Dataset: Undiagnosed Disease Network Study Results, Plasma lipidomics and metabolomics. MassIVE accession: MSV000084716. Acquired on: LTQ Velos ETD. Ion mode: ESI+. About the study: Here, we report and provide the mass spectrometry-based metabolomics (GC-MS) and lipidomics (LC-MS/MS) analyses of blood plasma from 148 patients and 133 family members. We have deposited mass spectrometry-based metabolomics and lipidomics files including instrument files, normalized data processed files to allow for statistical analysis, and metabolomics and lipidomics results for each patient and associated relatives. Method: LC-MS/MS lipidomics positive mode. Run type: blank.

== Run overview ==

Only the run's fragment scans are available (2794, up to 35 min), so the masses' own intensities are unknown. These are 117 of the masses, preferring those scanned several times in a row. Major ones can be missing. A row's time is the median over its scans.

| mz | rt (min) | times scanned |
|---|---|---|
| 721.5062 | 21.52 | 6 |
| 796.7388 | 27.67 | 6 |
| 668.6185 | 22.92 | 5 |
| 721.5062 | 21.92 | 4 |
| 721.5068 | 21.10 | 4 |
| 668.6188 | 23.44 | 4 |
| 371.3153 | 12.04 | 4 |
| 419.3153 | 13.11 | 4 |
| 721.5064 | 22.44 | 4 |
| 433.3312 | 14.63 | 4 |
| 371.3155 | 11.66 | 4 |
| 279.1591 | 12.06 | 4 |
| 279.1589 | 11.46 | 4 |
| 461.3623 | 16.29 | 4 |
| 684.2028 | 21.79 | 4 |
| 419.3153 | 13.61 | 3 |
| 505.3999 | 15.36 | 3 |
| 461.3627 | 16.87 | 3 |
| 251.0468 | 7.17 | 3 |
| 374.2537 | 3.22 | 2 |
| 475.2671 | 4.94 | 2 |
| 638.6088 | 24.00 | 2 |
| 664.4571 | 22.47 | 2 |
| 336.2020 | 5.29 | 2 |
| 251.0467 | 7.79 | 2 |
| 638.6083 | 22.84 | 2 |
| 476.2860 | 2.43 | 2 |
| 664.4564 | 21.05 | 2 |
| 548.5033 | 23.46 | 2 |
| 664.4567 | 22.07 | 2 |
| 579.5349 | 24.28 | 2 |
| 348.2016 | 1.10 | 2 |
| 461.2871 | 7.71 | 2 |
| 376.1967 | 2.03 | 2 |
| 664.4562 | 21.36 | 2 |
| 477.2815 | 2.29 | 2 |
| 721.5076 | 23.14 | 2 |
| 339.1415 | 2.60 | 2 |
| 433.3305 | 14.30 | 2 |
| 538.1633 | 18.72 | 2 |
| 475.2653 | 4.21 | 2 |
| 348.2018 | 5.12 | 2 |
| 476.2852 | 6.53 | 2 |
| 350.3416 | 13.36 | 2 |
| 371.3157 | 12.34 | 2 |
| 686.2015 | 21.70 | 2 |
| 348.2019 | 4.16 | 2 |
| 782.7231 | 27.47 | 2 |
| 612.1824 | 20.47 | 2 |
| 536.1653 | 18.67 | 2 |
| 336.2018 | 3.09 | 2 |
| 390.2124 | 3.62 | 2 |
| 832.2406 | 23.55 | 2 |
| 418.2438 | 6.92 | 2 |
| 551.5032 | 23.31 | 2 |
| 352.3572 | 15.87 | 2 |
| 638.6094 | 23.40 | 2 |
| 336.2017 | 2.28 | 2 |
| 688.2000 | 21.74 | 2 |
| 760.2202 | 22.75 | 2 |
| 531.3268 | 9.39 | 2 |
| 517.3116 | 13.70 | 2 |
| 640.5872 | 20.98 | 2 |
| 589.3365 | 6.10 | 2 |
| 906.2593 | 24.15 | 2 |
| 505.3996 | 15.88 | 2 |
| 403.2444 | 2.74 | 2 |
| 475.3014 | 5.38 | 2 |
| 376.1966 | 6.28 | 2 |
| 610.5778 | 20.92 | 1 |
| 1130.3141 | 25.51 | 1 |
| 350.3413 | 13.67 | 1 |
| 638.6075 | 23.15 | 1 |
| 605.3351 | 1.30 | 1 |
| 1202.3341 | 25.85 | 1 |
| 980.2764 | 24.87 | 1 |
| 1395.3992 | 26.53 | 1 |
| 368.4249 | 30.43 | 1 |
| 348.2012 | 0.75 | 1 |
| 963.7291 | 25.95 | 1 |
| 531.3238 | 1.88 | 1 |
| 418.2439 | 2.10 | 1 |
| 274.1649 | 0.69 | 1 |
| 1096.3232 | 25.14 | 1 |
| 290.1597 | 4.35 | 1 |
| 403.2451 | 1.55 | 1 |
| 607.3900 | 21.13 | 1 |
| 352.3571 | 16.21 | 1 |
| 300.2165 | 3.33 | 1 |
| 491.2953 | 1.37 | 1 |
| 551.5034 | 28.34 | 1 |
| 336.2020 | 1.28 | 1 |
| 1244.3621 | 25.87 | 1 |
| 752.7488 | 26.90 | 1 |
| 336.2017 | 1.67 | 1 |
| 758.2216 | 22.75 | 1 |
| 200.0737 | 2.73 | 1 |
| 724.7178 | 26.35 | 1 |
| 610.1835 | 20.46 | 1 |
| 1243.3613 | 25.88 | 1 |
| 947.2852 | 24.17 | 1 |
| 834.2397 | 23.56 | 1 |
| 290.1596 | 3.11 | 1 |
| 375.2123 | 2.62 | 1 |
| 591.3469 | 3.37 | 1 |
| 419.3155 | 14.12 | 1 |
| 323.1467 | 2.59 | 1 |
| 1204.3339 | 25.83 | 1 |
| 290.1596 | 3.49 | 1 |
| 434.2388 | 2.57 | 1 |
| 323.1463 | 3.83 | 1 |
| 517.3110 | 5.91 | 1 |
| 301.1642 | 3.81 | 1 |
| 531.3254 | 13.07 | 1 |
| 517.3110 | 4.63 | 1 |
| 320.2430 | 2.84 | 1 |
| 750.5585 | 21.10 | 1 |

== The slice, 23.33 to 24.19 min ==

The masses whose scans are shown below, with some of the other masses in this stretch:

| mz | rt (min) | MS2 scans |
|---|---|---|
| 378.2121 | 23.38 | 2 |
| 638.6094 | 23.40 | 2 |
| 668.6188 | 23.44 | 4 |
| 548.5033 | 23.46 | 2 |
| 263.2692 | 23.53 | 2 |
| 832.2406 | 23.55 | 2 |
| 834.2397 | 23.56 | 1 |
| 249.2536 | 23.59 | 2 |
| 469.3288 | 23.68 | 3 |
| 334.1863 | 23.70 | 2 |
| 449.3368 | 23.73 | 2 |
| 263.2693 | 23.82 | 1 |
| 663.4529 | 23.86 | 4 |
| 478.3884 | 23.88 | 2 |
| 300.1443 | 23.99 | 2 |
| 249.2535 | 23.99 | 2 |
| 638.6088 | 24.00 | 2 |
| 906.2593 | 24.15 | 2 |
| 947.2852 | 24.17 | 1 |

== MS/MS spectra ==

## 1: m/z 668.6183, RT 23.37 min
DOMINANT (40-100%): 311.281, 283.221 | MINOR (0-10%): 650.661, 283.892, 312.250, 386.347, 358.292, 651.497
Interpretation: Ion formula C41H82NO5+; adduct and structure open. A better scan would help confirm this.

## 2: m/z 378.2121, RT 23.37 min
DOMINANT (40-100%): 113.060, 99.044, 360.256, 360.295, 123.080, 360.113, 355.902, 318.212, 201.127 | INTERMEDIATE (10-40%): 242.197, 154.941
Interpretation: Ion formula probably C17H32NO8+. A better scan would help confirm this.

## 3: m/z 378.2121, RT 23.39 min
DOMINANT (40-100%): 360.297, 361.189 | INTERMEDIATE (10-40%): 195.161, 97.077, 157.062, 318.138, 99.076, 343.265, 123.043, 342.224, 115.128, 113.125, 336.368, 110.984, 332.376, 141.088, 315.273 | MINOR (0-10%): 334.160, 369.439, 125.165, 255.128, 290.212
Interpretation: Ion formula probably C17H32NO8+. A better scan would help confirm this. Much of the strong signal is not assigned to this ion.

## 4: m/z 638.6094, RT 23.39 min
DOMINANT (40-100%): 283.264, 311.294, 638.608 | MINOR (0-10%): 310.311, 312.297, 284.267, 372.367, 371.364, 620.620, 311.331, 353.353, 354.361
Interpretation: Ion formula probably C40H80NO4+. (p = 0.84).
Peak formulas, by exact mass:
283.264 = C18H35O2+
310.311 = C20H40NO+
311.294 = C20H39O2+
638.608 = C40H80NO4+ precursor

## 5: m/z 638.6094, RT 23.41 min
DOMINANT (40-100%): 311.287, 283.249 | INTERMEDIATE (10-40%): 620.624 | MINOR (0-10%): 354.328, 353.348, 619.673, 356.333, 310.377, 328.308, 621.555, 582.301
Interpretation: Ion formula probably C40H80NO4+. A better scan would help confirm this. Much of the strong signal is not assigned to this ion.

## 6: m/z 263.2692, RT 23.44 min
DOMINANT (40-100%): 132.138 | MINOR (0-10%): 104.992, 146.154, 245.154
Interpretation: Ion formula probably C14H35N2O2+. (p = 0.74).
Peak formulas, by exact mass:
132.138 = C7H18NO+ (loss of C7H17NO)

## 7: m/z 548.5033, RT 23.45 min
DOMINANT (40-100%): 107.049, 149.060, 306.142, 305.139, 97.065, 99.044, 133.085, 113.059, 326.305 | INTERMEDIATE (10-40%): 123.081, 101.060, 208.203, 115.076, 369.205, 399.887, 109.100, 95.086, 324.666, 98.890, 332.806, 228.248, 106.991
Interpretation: Ion formula probably C35H66NO3+. (p = 0.58).
Peak formulas, by exact mass:
95.086 = C7H11+
97.065 = C6H9O+
99.044 = C5H7O2+
101.060 = C5H9O2+
107.049 = C7H7O+
109.100 = C8H13+
113.059 = C6H9O2+
115.076 = C6H11O2+
123.081 = C8H11O+
149.060 = C9H9O2+
326.305 = C20H40NO2+
Candidates for C35H62O3 [M+NH4]+, with the chance of each:
0.18 Irganox 1076, CCCCCCCCCCCCCCCCCCOC(=O)CCc1cc(C(C)(C)C)c(O)c(C(C)(C)C)c1
0.04 hexacosyl 3-(4-hydroxyphenyl)propanoate, CCCCCCCCCCCCCCCCCCCCCCCCCCOC(=O)CCc1ccc(O)cc1
0.78 something else

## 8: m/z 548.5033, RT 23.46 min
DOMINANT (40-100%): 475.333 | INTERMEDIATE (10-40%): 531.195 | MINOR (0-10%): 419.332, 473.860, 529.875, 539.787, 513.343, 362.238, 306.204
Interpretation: Ion formula C35H66NO3+; adduct and structure open. A better scan would help confirm this. Much of the strong signal is not assigned to this ion.

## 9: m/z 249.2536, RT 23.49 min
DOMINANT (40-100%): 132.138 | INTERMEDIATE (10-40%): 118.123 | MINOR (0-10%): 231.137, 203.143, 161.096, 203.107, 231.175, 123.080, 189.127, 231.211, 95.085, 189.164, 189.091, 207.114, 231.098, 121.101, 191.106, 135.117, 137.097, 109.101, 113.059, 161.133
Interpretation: Small ions: 132.138 C7H18NO+, 118.123 C6H16NO+.

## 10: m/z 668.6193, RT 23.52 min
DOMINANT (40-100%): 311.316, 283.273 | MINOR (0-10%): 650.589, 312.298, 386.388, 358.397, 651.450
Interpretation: Ion formula probably C41H82NO5+. A better scan would help confirm this.

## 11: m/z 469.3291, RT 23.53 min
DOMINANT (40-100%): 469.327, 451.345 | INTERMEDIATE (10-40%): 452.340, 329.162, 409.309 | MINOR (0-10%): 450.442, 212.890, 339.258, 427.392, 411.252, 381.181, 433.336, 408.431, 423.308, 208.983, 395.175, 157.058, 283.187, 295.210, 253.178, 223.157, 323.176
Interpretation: Ion formula probably C28H46NaO4+. Another ion of the same compound would help confirm this.

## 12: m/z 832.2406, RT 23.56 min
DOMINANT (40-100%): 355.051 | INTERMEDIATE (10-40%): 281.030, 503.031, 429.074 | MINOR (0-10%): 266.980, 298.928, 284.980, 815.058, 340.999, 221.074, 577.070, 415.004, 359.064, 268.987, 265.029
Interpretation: Likely siloxane background ion. A better scan would help confirm this. (p = 0.93)

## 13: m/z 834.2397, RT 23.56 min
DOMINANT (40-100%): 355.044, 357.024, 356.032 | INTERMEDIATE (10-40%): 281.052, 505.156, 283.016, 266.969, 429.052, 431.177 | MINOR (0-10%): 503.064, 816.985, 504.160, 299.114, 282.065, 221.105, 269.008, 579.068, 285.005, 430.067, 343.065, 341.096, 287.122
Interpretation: Likely siloxane background ion. A better scan would help confirm this. (p = 0.93)

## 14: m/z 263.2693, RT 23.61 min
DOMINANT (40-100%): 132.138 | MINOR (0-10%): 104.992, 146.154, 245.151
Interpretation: Ion formula probably C14H35N2O2+. (p = 0.74).
Peak formulas, by exact mass:
132.138 = C7H18NO+ (loss of C7H17NO)

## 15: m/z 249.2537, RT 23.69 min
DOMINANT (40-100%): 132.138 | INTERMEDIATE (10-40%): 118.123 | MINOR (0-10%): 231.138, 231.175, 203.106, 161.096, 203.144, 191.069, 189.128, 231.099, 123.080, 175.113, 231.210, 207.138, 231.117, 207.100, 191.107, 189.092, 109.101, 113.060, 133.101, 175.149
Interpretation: Small ions: 132.138 C7H18NO+, 118.123 C6H16NO+.

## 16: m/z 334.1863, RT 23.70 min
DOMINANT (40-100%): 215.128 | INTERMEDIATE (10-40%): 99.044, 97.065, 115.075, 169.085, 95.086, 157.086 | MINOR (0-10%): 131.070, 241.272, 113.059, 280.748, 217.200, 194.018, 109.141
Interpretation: Ion formula probably C15H28NO7+. The call may need more than this one scan. (p = 0.81).
Peak formulas, by exact mass:
95.086 = C7H11+
97.065 = C6H9O+
99.044 = C5H7O2+
113.059 = C6H9O2+
115.075 = C6H11O2+
131.070 = C6H11O3+
157.086 = C8H13O3+ (loss of C7H15NO4)
215.128 = C11H19O4+ (loss of C4H9NO3)

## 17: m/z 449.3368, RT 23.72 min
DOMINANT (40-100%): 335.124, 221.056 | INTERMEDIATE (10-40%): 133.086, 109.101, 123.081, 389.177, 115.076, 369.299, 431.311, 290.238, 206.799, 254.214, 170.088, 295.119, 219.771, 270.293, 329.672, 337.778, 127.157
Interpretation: Small ions: 133.086 C6H13O3+, 115.076 C6H11O2+, 109.101 C8H13+.

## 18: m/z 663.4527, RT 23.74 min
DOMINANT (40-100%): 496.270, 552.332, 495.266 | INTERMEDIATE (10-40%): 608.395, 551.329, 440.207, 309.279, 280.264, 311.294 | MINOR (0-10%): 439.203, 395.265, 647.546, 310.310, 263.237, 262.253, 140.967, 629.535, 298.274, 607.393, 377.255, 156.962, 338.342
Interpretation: Likely Tris(2,4-di-tert-butylphenyl)phosphate, CC(C)(C)c1ccc(OP(=O)(Oc2ccc(C(C)(C)C)cc2C(C)(C)C)Oc2ccc(C(C)(C)C)cc2C(C)(C)C)c(C(C)(C)C)c1 (C42H63O4P, [M+H]+).

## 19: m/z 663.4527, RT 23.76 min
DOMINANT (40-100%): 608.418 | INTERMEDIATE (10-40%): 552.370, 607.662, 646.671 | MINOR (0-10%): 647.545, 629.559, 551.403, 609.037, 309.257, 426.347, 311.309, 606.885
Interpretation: Ion formula C42H64O4P+; adduct and structure open. A better scan would help confirm this.

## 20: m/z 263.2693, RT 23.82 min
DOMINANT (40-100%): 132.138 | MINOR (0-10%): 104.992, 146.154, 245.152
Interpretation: Ion formula probably C14H35N2O2+. (p = 0.74).
Peak formulas, by exact mass:
132.138 = C7H18NO+ (loss of C7H17NO)

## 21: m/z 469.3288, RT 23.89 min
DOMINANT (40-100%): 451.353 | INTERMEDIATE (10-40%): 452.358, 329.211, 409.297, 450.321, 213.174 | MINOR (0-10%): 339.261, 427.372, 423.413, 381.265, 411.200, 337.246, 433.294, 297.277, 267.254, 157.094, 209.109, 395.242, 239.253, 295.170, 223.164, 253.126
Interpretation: Ion formula probably C28H46NaO4+. Another ion of the same compound would help confirm this.

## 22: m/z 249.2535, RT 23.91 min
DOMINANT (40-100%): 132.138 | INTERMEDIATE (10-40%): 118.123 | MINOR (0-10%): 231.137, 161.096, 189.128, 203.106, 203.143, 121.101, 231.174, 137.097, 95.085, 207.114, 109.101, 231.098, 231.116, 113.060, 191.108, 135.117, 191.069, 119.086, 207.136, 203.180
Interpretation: Small ions: 132.138 C7H18NO+, 118.123 C6H16NO+.

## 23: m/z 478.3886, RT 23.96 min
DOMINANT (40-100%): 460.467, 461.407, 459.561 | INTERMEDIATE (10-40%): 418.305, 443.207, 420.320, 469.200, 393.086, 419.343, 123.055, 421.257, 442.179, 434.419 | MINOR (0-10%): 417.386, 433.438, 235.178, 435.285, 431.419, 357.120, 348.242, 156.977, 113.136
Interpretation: Ion formula probably C29H52NO4+. Much of the strong signal is not assigned to this ion.

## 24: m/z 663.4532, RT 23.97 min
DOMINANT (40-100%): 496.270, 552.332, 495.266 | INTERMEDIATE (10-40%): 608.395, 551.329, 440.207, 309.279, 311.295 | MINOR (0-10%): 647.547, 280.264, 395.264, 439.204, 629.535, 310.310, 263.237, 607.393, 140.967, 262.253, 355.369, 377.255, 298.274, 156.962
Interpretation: Likely Tris(2,4-di-tert-butylphenyl)phosphate, CC(C)(C)c1ccc(OP(=O)(Oc2ccc(C(C)(C)C)cc2C(C)(C)C)Oc2ccc(C(C)(C)C)cc2C(C)(C)C)c(C(C)(C)C)c1 (C42H63O4P, [M+H]+).

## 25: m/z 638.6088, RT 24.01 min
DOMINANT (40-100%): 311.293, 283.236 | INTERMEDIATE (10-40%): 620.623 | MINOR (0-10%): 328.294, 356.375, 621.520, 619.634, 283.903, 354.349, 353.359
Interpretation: Ion formula probably C40H80NO4+. A better scan would help confirm this.

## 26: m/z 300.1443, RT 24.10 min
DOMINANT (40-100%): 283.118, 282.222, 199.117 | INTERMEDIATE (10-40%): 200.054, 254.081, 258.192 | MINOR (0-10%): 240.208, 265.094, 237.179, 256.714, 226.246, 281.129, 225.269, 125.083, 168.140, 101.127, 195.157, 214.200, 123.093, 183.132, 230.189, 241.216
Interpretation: Ion formula probably C14H22NO6+.

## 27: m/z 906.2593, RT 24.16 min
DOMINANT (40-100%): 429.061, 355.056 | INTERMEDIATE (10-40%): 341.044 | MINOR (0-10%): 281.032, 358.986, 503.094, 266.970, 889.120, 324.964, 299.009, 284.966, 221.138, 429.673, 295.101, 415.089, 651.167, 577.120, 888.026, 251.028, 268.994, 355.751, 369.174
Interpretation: Likely siloxane background ion. A better scan would help confirm this. (p = 0.93)

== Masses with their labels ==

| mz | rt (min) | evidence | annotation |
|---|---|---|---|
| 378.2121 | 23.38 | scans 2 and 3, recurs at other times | tentatively C17H32NO8+ (perhaps background, or a peak's tail) |
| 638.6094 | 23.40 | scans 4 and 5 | tentatively C40H80NO4+ |
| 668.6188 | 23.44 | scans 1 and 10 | probably C41H82NO5+ |
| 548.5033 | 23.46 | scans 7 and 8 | tentatively C35H66NO3+ |
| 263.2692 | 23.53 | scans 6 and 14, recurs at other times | tentatively C14H35N2O2+ (perhaps background, or a peak's tail) |
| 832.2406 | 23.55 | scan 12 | probably a siloxane background ion |
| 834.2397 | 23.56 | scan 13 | probably a siloxane background ion |
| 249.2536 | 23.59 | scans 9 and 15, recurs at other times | unassigned (perhaps background, or a peak's tail) |
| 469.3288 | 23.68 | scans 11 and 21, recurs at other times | tentatively C28H46NaO4+ (perhaps background, or a peak's tail) |
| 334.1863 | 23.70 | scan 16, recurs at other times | tentatively C15H28NO7+ (perhaps background, or a peak's tail) |
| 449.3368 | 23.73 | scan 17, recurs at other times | unassigned (perhaps background, or a peak's tail) |
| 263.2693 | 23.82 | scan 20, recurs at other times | tentatively C14H35N2O2+ (perhaps background, or a peak's tail) |
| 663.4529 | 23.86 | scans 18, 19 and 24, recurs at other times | likely Tris(2,4-di-tert-butylphenyl)phosphate, C42H63O4P [M+H]+, usually a lab contaminant (perhaps background, or a peak's tail) |
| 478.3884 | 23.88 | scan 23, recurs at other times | tentatively C29H52NO4+ (the spectrum may be mixed) (perhaps background, or a peak's tail) |
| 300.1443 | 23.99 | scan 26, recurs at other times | tentatively C14H22NO6+ (perhaps background, or a peak's tail) |
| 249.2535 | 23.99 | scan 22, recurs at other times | unassigned (perhaps background, or a peak's tail) |
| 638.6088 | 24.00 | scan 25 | tentatively C40H80NO4+ |
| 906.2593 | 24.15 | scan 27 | probably a siloxane background ion |
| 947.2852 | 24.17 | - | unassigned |